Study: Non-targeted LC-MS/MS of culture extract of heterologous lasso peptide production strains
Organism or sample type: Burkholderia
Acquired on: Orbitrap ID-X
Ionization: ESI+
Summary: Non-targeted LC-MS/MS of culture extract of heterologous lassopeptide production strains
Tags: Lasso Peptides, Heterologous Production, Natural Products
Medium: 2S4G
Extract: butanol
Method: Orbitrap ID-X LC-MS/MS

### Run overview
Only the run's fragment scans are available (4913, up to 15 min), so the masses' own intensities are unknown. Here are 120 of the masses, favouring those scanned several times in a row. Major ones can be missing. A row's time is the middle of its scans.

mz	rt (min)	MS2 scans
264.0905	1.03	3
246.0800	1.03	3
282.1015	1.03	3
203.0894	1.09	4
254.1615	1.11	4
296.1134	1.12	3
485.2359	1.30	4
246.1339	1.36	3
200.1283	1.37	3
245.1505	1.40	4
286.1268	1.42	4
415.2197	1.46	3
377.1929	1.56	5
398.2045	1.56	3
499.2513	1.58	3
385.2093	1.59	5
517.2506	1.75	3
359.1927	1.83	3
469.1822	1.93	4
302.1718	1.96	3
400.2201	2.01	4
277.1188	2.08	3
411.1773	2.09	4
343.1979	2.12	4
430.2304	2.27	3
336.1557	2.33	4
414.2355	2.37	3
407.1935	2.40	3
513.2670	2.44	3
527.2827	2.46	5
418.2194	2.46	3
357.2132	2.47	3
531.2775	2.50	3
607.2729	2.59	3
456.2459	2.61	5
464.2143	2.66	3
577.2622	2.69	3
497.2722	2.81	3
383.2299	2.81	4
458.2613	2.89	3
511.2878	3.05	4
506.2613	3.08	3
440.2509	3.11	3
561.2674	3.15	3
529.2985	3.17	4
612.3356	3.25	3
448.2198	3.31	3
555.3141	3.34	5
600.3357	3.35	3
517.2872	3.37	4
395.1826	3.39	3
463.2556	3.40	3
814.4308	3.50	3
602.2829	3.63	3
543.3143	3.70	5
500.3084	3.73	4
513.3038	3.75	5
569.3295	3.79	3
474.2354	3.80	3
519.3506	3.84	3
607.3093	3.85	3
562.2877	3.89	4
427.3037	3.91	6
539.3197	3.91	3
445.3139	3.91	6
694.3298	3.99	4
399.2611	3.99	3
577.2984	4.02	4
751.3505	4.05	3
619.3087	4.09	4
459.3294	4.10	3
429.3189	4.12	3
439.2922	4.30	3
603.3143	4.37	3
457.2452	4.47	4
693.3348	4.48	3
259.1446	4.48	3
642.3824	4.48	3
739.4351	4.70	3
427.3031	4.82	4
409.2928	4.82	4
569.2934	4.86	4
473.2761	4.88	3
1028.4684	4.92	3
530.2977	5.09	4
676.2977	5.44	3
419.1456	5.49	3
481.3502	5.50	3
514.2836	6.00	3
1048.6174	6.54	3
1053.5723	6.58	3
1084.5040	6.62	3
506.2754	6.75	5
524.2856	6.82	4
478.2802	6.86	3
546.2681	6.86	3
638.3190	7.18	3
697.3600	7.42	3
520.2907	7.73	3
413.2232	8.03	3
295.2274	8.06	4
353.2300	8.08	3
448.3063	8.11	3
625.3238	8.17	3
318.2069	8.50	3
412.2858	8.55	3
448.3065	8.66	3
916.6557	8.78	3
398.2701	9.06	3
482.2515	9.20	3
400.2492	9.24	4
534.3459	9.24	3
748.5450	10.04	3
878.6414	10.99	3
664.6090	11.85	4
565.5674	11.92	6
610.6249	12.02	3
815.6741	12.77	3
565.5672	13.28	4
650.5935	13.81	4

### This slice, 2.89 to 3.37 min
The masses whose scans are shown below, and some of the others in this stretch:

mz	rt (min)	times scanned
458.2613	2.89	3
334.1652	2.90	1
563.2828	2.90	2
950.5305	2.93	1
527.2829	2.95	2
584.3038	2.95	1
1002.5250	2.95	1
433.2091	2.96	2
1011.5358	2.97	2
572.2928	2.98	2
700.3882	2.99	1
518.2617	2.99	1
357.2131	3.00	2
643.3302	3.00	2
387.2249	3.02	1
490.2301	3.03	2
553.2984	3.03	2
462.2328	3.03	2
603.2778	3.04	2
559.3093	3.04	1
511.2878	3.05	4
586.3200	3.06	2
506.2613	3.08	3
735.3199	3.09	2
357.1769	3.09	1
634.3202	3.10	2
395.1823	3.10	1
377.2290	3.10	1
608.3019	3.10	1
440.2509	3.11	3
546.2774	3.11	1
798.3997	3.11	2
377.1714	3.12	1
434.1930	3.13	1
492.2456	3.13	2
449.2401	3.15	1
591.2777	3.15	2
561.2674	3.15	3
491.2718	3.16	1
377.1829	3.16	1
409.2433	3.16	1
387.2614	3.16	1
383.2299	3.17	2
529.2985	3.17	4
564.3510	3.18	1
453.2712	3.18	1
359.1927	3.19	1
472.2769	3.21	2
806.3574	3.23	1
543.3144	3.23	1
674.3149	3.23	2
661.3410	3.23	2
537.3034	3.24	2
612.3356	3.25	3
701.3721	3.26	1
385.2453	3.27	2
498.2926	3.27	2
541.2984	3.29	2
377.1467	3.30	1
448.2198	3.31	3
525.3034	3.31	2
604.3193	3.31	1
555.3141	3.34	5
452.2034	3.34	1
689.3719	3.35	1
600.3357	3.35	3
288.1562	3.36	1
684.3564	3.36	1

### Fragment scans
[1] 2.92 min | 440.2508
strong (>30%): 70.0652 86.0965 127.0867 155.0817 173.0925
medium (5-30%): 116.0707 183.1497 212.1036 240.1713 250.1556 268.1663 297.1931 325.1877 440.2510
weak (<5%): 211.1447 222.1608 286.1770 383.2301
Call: Tentatively CC(C)CC(NC(=O)C1CCCN1C(=O)CN)C(=O)NCC(=O)N1CCCC1C(=O)O or a related isomer (C20H33N5O6, [M+H]+).
Possible structures for C20H33N5O6 [M+H]+ (probability):
  CC(C)CC(NC(=O)C1CCCN1C(=O)CN)C(=O)NCC(=O)N1CCCC1C(=O)O 0.34
  CCC(C)C(NC(=O)C1CCCN1C(=O)CN)C(=O)NCC(=O)N1CCCC1C(=O)O 0.14
  none of these 0.52
Fragment ions:
  70.0652 C4H8N+
  86.0965 C5H12N+
  116.0707 C5H10NO2+
  127.0867 C6H11N2O+
  155.0817 C7H11N2O2+
  173.0925 C7H13N2O3+
  183.1497 C10H19N2O+
  212.1036 C9H14N3O3+
  240.1713 C12H22N3O2+
  250.1556 C13H20N3O2+
  268.1663 C13H22N3O3+
  297.1931 C14H25N4O3+
  325.1877 C15H25N4O4+
  440.2510 C20H34N5O6+ precursor

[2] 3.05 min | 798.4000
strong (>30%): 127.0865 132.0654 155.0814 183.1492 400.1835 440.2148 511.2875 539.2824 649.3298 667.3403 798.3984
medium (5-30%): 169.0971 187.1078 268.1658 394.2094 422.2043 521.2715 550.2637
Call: Tentative composition C34H56N9O13+.
Fragment ions:
  127.0865 C6H11N2O+
  132.0654 C5H10NO3+
  155.0814 C7H11N2O2+
  169.0971 C8H13N2O2+
  183.1492 C10H19N2O+
  187.1078 C8H15N2O3+
  268.1658 C13H22N3O3+
  667.3403 C29H47N8O10+
  798.3984 C34H56N9O13+ precursor

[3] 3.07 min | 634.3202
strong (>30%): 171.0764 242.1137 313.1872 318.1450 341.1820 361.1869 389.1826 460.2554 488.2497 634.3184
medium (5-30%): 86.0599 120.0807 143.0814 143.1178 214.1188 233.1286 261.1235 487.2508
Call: Ion C29H44N7O9+, likely [M+H]+ of C29H43N7O9; structure open.
Possible structures for C29H43N7O9 [M+H]+ (probability):
  CC(NC(=O)CNC(=O)C(NC(=O)C(C)NC(=O)CNC(=O)C1CC(O)CN1C(=O)C(N)Cc1ccccc1)C(C)C)C(=O)O (in silico) 0.13
  none of these 0.87
Fragment ions:
  86.0599 C4H8NO+
  120.0807 C8H10N+
  143.0814 C6H11N2O2+
  143.1178 C7H15N2O+
  171.0764 C7H11N2O3+
  214.1188 C9H16N3O3+
  233.1286 C13H17N2O2+
  242.1137 C10H16N3O4+
  261.1235 C14H17N2O3+
  313.1872 C14H25N4O4+
  389.1826 C19H25N4O5+
  487.2508 C20H35N6O8+
  488.2497 C24H34N5O6+
  634.3184 C29H44N7O9+ precursor

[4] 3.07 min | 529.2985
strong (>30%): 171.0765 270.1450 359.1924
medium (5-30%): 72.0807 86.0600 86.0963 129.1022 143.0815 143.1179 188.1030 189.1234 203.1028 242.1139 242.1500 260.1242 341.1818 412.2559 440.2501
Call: Ion C23H41N6O8+, likely [M+H]+ of C23H40N6O8; structure open.
Fragment ions:
  72.0807 C4H10N+
  86.0600 C4H8NO+
  86.0963 C5H12N+
  129.1022 C6H13N2O+
  143.0815 C6H11N2O2+
  143.1179 C7H15N2O+
  171.0765 C7H11N2O3+
  188.1030 C7H14N3O3+
  189.1234 C8H17N2O3+
  203.1028 C8H15N2O4+
  242.1139 C10H16N3O4+
  242.1500 C11H20N3O3+
  260.1242 C10H18N3O5+
  270.1450 C12H20N3O4+
  341.1818 C15H25N4O5+
  359.1924 C15H27N4O6+
  412.2559 C19H34N5O5+
  440.2501 C20H34N5O6+ (C3H7NO2 lost)

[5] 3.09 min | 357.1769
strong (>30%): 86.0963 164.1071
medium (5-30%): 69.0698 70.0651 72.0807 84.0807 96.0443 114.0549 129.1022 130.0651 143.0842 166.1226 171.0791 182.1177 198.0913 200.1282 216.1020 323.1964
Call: Formula candidates: C15H25N4O6+, score 0.38. By mass alone: 166.1226 C10H16NO+, 164.1071 C10H14NO+, 130.0651 C9H8N+, 129.1022 C6H13N2O+, 114.0549 C5H8NO2+, 96.0443 C5H6NO+, 86.0963 C5H12N+, 84.0807 C5H10N+, 72.0807 C4H10N+, 70.0651 C4H8N+, 69.0698 C5H9+. Often a marker: 86.0963 (leucine or isoleucine immonium), 70.0651 (proline immonium); isomers are possible.

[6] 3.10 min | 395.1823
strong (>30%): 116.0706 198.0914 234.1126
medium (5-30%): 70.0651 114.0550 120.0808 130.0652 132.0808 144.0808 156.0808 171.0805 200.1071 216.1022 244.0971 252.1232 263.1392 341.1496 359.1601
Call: Ion C19H27N2O7+, likely [M+H]+ of C19H26N2O7; structure open.
Fragment ions:
  70.0651 C4H8N+
  114.0550 C5H8NO2+
  116.0706 C5H10NO2+
  120.0808 C8H10N+
  130.0652 C9H8N+
  132.0808 C9H10N+
  144.0808 C10H10N+
  156.0808 C11H10N+
  171.0805 C12H11O+
  198.0914 C13H12NO+
  200.1071 C13H14NO+
  216.1022 C13H14NO2+
  234.1126 C13H16NO3+
  244.0971 C14H14NO3+
  252.1232 C13H18NO4+
  263.1392 C14H19N2O3+
  341.1496 C19H21N2O4+ (3 H2O lost)
  359.1601 C19H23N2O5+ (2 H2O lost)

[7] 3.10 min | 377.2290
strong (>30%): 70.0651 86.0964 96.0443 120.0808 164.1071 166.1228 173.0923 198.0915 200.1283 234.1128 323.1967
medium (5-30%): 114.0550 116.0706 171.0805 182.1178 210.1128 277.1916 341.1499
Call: Ion C17H33N2O7+, likely [M+H]+ of C17H32N2O7; structure open.
Fragment ions:
  70.0651 C4H8N+
  86.0964 C5H12N+
  96.0443 C5H6NO+
  114.0550 C5H8NO2+
  116.0706 C5H10NO2+
  120.0808 C8H10N+
  164.1071 C10H14NO+
  166.1228 C10H16NO+
  171.0805 C12H11O+
  173.0923 C7H13N2O3+
  182.1178 C10H16NO2+
  198.0915 C13H12NO+
  200.1283 C10H18NO3+
  277.1916 C16H25N2O2+
  323.1967 C17H27N2O4+ (3 H2O lost)

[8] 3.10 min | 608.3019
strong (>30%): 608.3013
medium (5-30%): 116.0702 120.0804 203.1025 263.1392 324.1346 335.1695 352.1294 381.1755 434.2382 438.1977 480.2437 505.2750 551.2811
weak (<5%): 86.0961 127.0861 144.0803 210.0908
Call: Ion C25H43N7NaO9+, likely [M+Na]+ of C25H43N7O9; structure open. This ion alone may not settle the call.
Fragment ions:
  86.0961 C5H12N+
  116.0702 C5H10NO2+
  120.0804 C8H10N+
  127.0861 C6H11N2O+
  144.0803 C10H10N+
  210.0908 C14H12NO+
  263.1392 C14H19N2O3+
  324.1346 C18H18N3O3+
  505.2750 C22H38N6NaO6+
  608.3013 C25H43N7NaO9+ precursor

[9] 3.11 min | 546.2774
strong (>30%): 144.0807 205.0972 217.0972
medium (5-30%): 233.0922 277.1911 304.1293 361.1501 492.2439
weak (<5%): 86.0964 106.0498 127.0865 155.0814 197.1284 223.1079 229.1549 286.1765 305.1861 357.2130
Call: Mass differences fit 3 H2O to 492.2439. By mass alone: 144.0807 C10H10N+.

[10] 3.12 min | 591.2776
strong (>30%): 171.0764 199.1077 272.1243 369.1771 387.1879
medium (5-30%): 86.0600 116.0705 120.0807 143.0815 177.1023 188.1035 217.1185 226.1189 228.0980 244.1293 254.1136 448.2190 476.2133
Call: Ion C27H39N6O9+, likely [M+H]+ of C27H38N6O9; structure open.
Fragment ions:
  86.0600 C4H8NO+
  116.0705 C5H10NO2+
  120.0807 C8H10N+
  143.0815 C6H11N2O2+
  171.0764 C7H11N2O3+
  177.1023 C10H13N2O+
  188.1035 C7H14N3O3+
  199.1077 C9H15N2O3+
  217.1185 C9H17N2O4+
  226.1189 C10H16N3O3+
  228.0980 C9H14N3O4+
  244.1293 C10H18N3O4+
  254.1136 C11H16N3O4+
  272.1243 C11H18N3O5+
  369.1771 C16H25N4O6+
  387.1879 C16H27N4O7+
  448.2190 C21H30N5O6+
  476.2133 C22H30N5O7+

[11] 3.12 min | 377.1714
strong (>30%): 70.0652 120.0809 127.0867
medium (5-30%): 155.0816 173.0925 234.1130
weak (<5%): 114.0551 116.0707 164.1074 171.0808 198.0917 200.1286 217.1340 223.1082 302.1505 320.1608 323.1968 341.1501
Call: Elutes with scan 6, and the two masses fit one molecule, C19H26N2O7, as [M+H]+ there and [M+H-H2O]+ here. The ion is then C19H25N2O6+.
Fragment ions:
  70.0652 C4H8N+
  120.0809 C8H10N+
  127.0867 C6H11N2O+
  155.0816 C7H11N2O2+
  173.0925 C7H13N2O3+
  198.0917 C13H12NO+
  217.1340 C13H17N2O+
  223.1082 C11H15N2O3+
  234.1130 C13H16NO3+

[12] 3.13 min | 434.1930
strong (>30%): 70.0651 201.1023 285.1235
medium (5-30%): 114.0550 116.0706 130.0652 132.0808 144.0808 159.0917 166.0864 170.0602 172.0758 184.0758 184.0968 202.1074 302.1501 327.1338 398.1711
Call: Ion C21H28N3O7+, likely [M+H]+ of C21H27N3O7; structure open.
Possible structures for C21H27N3O7 [M+H]+ (probability):
  NC(Cc1cn(C2OC(CO)C(O)C2O)c2ccccc12)C(=O)N1CCCC1C(=O)O (in silico) 0.16
  none of these 0.84
Fragment ions:
  70.0651 C4H8N+
  114.0550 C5H8NO2+
  116.0706 C5H10NO2+
  130.0652 C9H8N+
  132.0808 C9H10N+
  144.0808 C10H10N+
  159.0917 C10H11N2+
  166.0864 C9H12NO2+
  170.0602 C11H8NO+
  172.0758 C11H10NO+
  184.0758 C12H10NO+
  184.0968 C9H14NO3+
  201.1023 C12H13N2O+
  285.1235 C16H17N2O3+
  302.1501 C16H20N3O3+
  327.1338 C18H19N2O4+
  398.1711 C21H24N3O5+ (2 H2O lost)

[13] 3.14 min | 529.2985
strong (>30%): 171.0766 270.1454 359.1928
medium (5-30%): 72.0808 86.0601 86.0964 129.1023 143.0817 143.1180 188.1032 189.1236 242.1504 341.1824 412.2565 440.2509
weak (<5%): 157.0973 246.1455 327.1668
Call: Ion C23H41N6O8+, likely [M+H]+ of C23H40N6O8; structure open. Class: Carboxylic acids and derivatives.
Fragment ions:
  72.0808 C4H10N+
  86.0601 C4H8NO+
  86.0964 C5H12N+
  129.1023 C6H13N2O+
  143.0817 C6H11N2O2+
  143.1180 C7H15N2O+
  157.0973 C7H13N2O2+
  171.0766 C7H11N2O3+
  188.1032 C7H14N3O3+
  189.1236 C8H17N2O3+
  242.1504 C11H20N3O3+
  270.1454 C12H20N3O4+
  327.1668 C14H23N4O5+
  341.1824 C15H25N4O5+
  359.1928 C15H27N4O6+
  412.2565 C19H34N5O5+
  440.2509 C20H34N5O6+ (C3H7NO2 lost)

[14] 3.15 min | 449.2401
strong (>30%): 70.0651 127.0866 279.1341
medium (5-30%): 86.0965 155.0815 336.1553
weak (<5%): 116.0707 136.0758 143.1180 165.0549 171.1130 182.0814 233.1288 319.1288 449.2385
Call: Ion C22H33N4O6+, likely [M+H]+ of C22H32N4O6; structure open. Class: Polypeptides.
Possible structures for C22H32N4O6 [M+H]+ (probability):
  CCC(C)C(NC(=O)CN)C(=O)N1CCCC1C(=O)NC(Cc1ccc(O)cc1)C(=O)O (in silico) 0.09
  CC(C)CC(NC(=O)CN)C(=O)N1CCCC1C(=O)NC(Cc1ccc(O)cc1)C(=O)O (in silico) 0.03
  none of these 0.88
Fragment ions:
  70.0651 C4H8N+
  86.0965 C5H12N+
  127.0866 C6H11N2O+
  155.0815 C7H11N2O2+
  279.1341 C14H19N2O4+
  336.1553 C16H22N3O5+
  449.2385 C22H33N4O6+ precursor

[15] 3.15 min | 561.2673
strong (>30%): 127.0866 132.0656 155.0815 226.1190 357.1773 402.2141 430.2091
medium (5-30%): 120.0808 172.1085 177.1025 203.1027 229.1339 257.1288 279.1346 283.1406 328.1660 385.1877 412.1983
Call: Ion C26H37N6O8+, likely [M+H]+ of C26H36N6O8; structure open.
Fragment ions:
  120.0808 C8H10N+
  127.0866 C6H11N2O+
  132.0656 C5H10NO3+
  155.0815 C7H11N2O2+
  172.1085 C7H14N3O2+
  177.1025 C10H13N2O+
  203.1027 C8H15N2O4+
  226.1190 C10H16N3O3+
  229.1339 C14H17N2O+
  257.1288 C15H17N2O2+
  283.1406 C12H19N4O4+
  328.1660 C18H22N3O3+
  357.1773 C15H25N4O6+
  385.1877 C20H25N4O4+
  430.2091 C21H28N5O5+

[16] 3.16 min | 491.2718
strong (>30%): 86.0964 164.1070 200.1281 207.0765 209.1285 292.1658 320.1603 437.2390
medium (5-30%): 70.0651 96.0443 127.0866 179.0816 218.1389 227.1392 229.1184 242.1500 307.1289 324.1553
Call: Mass differences fit 3 H2O to 437.2390. By mass alone: 164.1070 C10H14NO+, 127.0866 C6H11N2O+, 96.0443 C5H6NO+, 86.0964 C5H12N+, 70.0651 C4H8N+. Often a marker: 86.0964 (leucine or isoleucine immonium), 70.0651 (proline immonium); isomers are possible.

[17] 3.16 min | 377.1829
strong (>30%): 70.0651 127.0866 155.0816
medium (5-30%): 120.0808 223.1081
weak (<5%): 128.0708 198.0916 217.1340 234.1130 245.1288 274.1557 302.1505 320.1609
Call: Ion C18H25N4O5+, likely [M+H]+ of C18H24N4O5; structure open. Class: Polypeptides.
Possible structures for C18H24N4O5 [M+H]+ (probability):
  NCC(=O)N1CCCC1C(=O)NC(Cc1ccccc1)C(=O)NCC(=O)O (in silico) 0.20
  none of these 0.80
Fragment ions:
  70.0651 C4H8N+
  120.0808 C8H10N+
  127.0866 C6H11N2O+
  155.0816 C7H11N2O2+
  217.1340 C13H17N2O+
  223.1081 C11H15N2O3+

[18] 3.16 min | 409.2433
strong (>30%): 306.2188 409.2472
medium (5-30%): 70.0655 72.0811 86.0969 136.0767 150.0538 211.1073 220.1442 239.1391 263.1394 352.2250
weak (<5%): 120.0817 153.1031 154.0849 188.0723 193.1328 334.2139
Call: By mass alone: 86.0969 C5H12N+, 72.0811 C4H10N+, 70.0655 C4H8N+. Often a marker: 86.0969 (leucine or isoleucine immonium), 70.0655 (proline immonium); isomers are possible.

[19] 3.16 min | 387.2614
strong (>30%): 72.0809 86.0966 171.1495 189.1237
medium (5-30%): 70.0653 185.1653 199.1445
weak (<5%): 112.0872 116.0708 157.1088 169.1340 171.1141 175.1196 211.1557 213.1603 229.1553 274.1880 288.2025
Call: Ion C18H35N4O5+, likely [M+H]+ of C18H34N4O5; structure open.
Fragment ions:
  70.0653 C4H8N+
  72.0809 C4H10N+
  86.0966 C5H12N+
  171.1495 C9H19N2O+
  185.1653 C10H21N2O+
  189.1237 C8H17N2O3+
  199.1445 C10H19N2O2+

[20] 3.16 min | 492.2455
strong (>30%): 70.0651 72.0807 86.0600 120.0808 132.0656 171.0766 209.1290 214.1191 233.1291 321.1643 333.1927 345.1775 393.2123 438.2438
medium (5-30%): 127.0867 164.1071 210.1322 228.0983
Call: Ion C23H34N5O7+, likely [M+H]+ of C23H33N5O7; structure open.
Possible structures for C23H33N5O7 [M+H]+ (probability):
  CC(C)C(NC(=O)C(CC(N)=O)NC(=O)C1CC(O)CN1C(=O)C(N)Cc1ccccc1)C(=O)O (in silico) 0.11
  none of these 0.89
Fragment ions:
  70.0651 C4H8N+
  72.0807 C4H10N+
  86.0600 C4H8NO+
  120.0808 C8H10N+
  127.0867 C6H11N2O+
  132.0656 C5H10NO3+
  164.1071 C10H14NO+
  171.0766 C7H11N2O3+
  209.1290 C11H17N2O2+
  214.1191 C9H16N3O3+
  228.0983 C9H14N3O4+
  233.1291 C13H17N2O2+
  333.1927 C17H25N4O3+
  345.1775 C14H25N4O6+
  393.2123 C19H29N4O5+ (C4H5NO2 lost)

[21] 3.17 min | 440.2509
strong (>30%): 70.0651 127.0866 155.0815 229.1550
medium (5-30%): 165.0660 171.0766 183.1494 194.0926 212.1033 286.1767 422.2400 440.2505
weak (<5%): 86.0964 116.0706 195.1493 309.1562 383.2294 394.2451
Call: Ion C20H34N5O6+, likely [M+H]+ of C20H33N5O6; structure open.
Fragment ions:
  70.0651 C4H8N+
  86.0964 C5H12N+
  127.0866 C6H11N2O+
  155.0815 C7H11N2O2+
  165.0660 C8H9N2O2+
  171.0766 C7H11N2O3+
  183.1494 C10H19N2O+
  194.0926 C9H12N3O2+
  212.1033 C9H14N3O3+
  229.1550 C11H21N2O3+
  286.1767 C13H24N3O4+
  309.1562 C14H21N4O4+
  422.2400 C20H32N5O5+ (H2O lost)
  440.2505 C20H34N5O6+ precursor

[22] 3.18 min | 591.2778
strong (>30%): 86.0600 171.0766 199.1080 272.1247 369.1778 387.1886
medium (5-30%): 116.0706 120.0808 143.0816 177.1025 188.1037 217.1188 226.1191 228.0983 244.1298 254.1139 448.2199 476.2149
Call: Ion C27H39N6O9+, likely [M+H]+ of C27H38N6O9; structure open.
Fragment ions:
  86.0600 C4H8NO+
  116.0706 C5H10NO2+
  120.0808 C8H10N+
  143.0816 C6H11N2O2+
  171.0766 C7H11N2O3+
  177.1025 C10H13N2O+
  188.1037 C7H14N3O3+
  199.1080 C9H15N2O3+
  226.1191 C10H16N3O3+
  228.0983 C9H14N3O4+
  244.1298 C10H18N3O4+
  254.1139 C11H16N3O4+
  272.1247 C11H18N3O5+
  369.1778 C16H25N4O6+
  387.1886 C16H27N4O7+
  448.2199 C21H30N5O6+
  476.2149 C22H30N5O7+

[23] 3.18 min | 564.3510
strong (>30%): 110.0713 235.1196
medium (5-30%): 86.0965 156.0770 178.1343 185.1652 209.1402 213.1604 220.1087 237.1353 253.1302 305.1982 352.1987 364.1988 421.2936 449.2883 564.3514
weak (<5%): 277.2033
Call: Ion C27H46N7O6+, likely [M+H]+ of C27H45N7O6; structure open.
Fragment ions:
  86.0965 C5H12N+
  110.0713 C5H8N3+
  156.0770 C6H10N3O2+
  178.1343 C10H16N3+
  185.1652 C10H21N2O+
  209.1402 C10H17N4O+
  213.1604 C11H21N2O2+
  220.1087 C11H14N3O2+
  235.1196 C11H15N4O2+
  237.1353 C11H17N4O2+
  253.1302 C11H17N4O3+
  277.2033 C15H25N4O+
  305.1982 C16H25N4O2+
  352.1987 C16H26N5O4+
  364.1988 C17H26N5O4+
  564.3514 C27H46N7O6+ precursor

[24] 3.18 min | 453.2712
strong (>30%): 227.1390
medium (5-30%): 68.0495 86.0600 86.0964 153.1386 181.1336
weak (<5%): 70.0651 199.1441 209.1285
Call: Composition C22H37N4O6+; not identified further.
Fragment ions:
  68.0495 C4H6N+
  86.0600 C4H8NO+
  86.0964 C5H12N+
  153.1386 C9H17N2+
  181.1336 C10H17N2O+
  227.1390 C11H19N2O3+

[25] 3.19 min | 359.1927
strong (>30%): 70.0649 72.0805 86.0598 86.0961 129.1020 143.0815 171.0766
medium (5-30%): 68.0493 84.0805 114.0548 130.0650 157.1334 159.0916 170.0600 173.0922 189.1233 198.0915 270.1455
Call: Ion C15H27N4O6+, likely [M+H]+ of C15H26N4O6; structure open.
Fragment ions:
  68.0493 C4H6N+
  70.0649 C4H8N+
  72.0805 C4H10N+
  84.0805 C5H10N+
  86.0598 C4H8NO+
  86.0961 C5H12N+
  114.0548 C5H8NO2+
  129.1020 C6H13N2O+
  130.0650 C9H8N+
  143.0815 C6H11N2O2+
  157.1334 C8H17N2O+
  159.0916 C10H11N2+
  170.0600 C11H8NO+
  171.0766 C7H11N2O3+
  173.0922 C7H13N2O3+
  189.1233 C8H17N2O3+
  198.0915 C13H12NO+
  270.1455 C12H20N3O4+ (C3H7NO2 lost)

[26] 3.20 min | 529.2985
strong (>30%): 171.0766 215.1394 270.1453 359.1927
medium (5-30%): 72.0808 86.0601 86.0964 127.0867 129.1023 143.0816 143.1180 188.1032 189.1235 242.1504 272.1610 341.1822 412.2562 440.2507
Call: Ion C23H41N6O8+, likely [M+H]+ of C23H40N6O8; structure open. Class: Carboxylic acids and derivatives.
Fragment ions:
  72.0808 C4H10N+
  86.0601 C4H8NO+
  86.0964 C5H12N+
  127.0867 C6H11N2O+
  129.1023 C6H13N2O+
  143.0816 C6H11N2O2+
  143.1180 C7H15N2O+
  171.0766 C7H11N2O3+
  188.1032 C7H14N3O3+
  189.1235 C8H17N2O3+
  215.1394 C10H19N2O3+
  242.1504 C11H20N3O3+
  270.1453 C12H20N3O4+
  272.1610 C12H22N3O4+
  341.1822 C15H25N4O5+
  359.1927 C15H27N4O6+
  412.2562 C19H34N5O5+
  440.2507 C20H34N5O6+ (C3H7NO2 lost)

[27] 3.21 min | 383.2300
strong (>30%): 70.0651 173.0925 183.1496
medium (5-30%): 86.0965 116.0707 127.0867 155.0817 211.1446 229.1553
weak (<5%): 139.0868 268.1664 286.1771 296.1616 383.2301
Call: Ion C18H31N4O5+, likely [M+H]+ of C18H30N4O5; structure open.
Possible structures for C18H30N4O5 [M+H]+ (probability):
  CCC(C)C(NC(=O)C1CCCN1)C(=O)NCC(=O)N1CCCC1C(=O)O (in silico) 0.07
  CC(C)CC(NC(=O)C1CCCN1)C(=O)NCC(=O)N1CCCC1C(=O)O (in silico) 0.06
  none of these 0.87
Fragment ions:
  70.0651 C4H8N+
  86.0965 C5H12N+
  116.0707 C5H10NO2+
  127.0867 C6H11N2O+
  155.0817 C7H11N2O2+
  173.0925 C7H13N2O3+
  183.1496 C10H19N2O+
  211.1446 C11H19N2O2+
  229.1553 C11H21N2O3+
  268.1664 C13H22N3O3+
  286.1771 C13H24N3O4+ (C5H7NO lost)
  383.2301 C18H31N4O5+ precursor

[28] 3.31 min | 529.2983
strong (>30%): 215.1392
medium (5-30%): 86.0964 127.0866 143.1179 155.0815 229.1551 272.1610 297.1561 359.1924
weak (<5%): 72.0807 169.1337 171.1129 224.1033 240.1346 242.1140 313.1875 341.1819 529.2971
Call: Ion C23H41N6O8+, likely [M+H]+ of C23H40N6O8; structure open. Class: Polypeptides.
Fragment ions:
  86.0964 C5H12N+
  127.0866 C6H11N2O+
  143.1179 C7H15N2O+
  155.0815 C7H11N2O2+
  169.1337 C9H17N2O+
  171.1129 C8H15N2O2+
  215.1392 C10H19N2O3+
  229.1551 C11H21N2O3+
  272.1610 C12H22N3O4+
  297.1561 C13H21N4O4+
  359.1924 C15H27N4O6+
  529.2971 C23H41N6O8+ precursor

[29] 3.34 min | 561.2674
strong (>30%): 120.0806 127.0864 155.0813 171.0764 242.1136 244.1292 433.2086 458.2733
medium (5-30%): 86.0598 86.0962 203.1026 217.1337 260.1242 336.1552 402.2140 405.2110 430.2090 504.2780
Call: Tentative composition C26H37N6O8+.
Fragment ions:
  86.0598 C4H8NO+
  86.0962 C5H12N+
  120.0806 C8H10N+
  127.0864 C6H11N2O+
  155.0813 C7H11N2O2+
  171.0764 C7H11N2O3+
  203.1026 C8H15N2O4+
  217.1337 C13H17N2O+
  242.1136 C10H16N3O4+
  244.1292 C10H18N3O4+
  260.1242 C10H18N3O5+
  336.1552 C16H22N3O5+
  430.2090 C21H28N5O5+
  433.2086 C21H29N4O6+

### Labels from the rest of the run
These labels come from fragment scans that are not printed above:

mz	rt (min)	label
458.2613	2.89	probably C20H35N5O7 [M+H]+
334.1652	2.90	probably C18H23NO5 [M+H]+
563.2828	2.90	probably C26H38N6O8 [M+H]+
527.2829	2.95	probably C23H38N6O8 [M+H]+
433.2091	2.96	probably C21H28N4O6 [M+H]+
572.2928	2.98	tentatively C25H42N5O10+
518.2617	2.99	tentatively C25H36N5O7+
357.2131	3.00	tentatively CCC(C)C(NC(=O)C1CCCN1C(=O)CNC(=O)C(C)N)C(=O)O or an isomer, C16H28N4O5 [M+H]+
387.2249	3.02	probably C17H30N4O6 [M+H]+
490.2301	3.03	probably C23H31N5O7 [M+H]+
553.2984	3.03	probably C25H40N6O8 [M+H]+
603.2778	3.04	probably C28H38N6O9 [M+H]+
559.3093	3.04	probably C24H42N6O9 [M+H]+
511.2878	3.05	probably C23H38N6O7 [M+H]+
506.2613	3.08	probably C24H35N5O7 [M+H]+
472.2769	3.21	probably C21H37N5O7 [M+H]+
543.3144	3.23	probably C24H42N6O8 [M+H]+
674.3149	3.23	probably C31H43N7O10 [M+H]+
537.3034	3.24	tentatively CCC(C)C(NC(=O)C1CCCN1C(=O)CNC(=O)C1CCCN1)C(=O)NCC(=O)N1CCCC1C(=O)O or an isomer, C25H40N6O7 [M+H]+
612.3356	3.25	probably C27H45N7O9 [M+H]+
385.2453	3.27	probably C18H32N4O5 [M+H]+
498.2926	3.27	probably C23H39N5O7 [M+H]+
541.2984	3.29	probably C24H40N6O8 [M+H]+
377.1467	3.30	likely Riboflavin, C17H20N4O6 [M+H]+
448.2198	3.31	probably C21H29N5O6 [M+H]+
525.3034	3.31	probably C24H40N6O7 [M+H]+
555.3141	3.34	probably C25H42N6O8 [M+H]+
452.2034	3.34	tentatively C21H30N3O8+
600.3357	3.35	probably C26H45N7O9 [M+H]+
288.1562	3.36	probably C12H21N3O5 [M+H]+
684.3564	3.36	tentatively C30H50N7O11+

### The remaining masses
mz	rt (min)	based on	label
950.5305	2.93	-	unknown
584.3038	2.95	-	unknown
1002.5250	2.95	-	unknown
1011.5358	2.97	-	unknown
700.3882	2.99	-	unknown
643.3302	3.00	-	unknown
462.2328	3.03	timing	probably [M+Na]+ of the molecule that gives 440.2509 (C20H33N5O6)
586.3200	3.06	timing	probably [M+H]+ of the molecule that gives 608.3019 (C25H43N7O9)
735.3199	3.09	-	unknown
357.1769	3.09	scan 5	unknown
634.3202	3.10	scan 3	probably C29H43N7O9 [M+H]+
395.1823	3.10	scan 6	probably C19H26N2O7 [M+H]+
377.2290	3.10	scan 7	probably C17H32N2O7 [M+H]+
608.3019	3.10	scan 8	probably C25H43N7O9 [M+Na]+
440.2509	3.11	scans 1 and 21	tentatively CC(C)CC(NC(=O)C1CCCN1C(=O)CN)C(=O)NCC(=O)N1CCCC1C(=O)O or an isomer, C20H33N5O6 [M+H]+
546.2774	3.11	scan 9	unknown
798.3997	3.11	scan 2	tentatively C34H56N9O13+
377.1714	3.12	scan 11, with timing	probably [M+H-H2O]+ of the molecule that gives 395.1823 (C19H26N2O7)
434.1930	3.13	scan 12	probably C21H27N3O7 [M+H]+
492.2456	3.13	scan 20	probably C23H33N5O7 [M+H]+
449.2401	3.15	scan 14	probably C22H32N4O6 [M+H]+
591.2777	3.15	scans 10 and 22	probably C27H38N6O9 [M+H]+
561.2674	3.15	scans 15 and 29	probably C26H36N6O8 [M+H]+
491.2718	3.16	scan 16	unknown
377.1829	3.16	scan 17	probably C18H24N4O5 [M+H]+
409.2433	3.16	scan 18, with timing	probably [M+Na]+ of the molecule that gives 387.2614 (C18H34N4O5)
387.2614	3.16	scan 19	probably C18H34N4O5 [M+H]+
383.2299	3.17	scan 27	probably C18H30N4O5 [M+H]+
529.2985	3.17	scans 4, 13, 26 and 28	probably C23H40N6O8 [M+H]+
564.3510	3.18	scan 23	probably C27H45N7O6 [M+H]+
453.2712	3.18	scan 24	C22H37N4O6+
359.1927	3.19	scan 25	probably C15H26N4O6 [M+H]+
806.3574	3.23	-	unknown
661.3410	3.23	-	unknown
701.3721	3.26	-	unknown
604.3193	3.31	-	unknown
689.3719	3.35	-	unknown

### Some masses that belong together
- At 3.10 min, 2 masses probably come from one molecule, C19H26N2O7: 395.1823 [M+H]+ and 377.1714 [M+H-H2O]+.
- At 3.10 min, 2 masses probably come from one molecule, C25H43N7O9: 608.3019 [M+Na]+ and 586.3200 [M+H]+.
- At 3.11 min, 2 masses probably come from one molecule, tentatively CC(C)CC(NC(=O)C1CCCN1C(=O)CN)C(=O)NCC(=O)N1CCCC1C(=O)O or an isomer (C20H33N5O6): 440.2509 [M+H]+ and 462.2328 [M+Na]+.
- At 3.16 min, 2 masses probably come from one molecule, C18H34N4O5: 387.2614 [M+H]+ and 409.2433 [M+Na]+.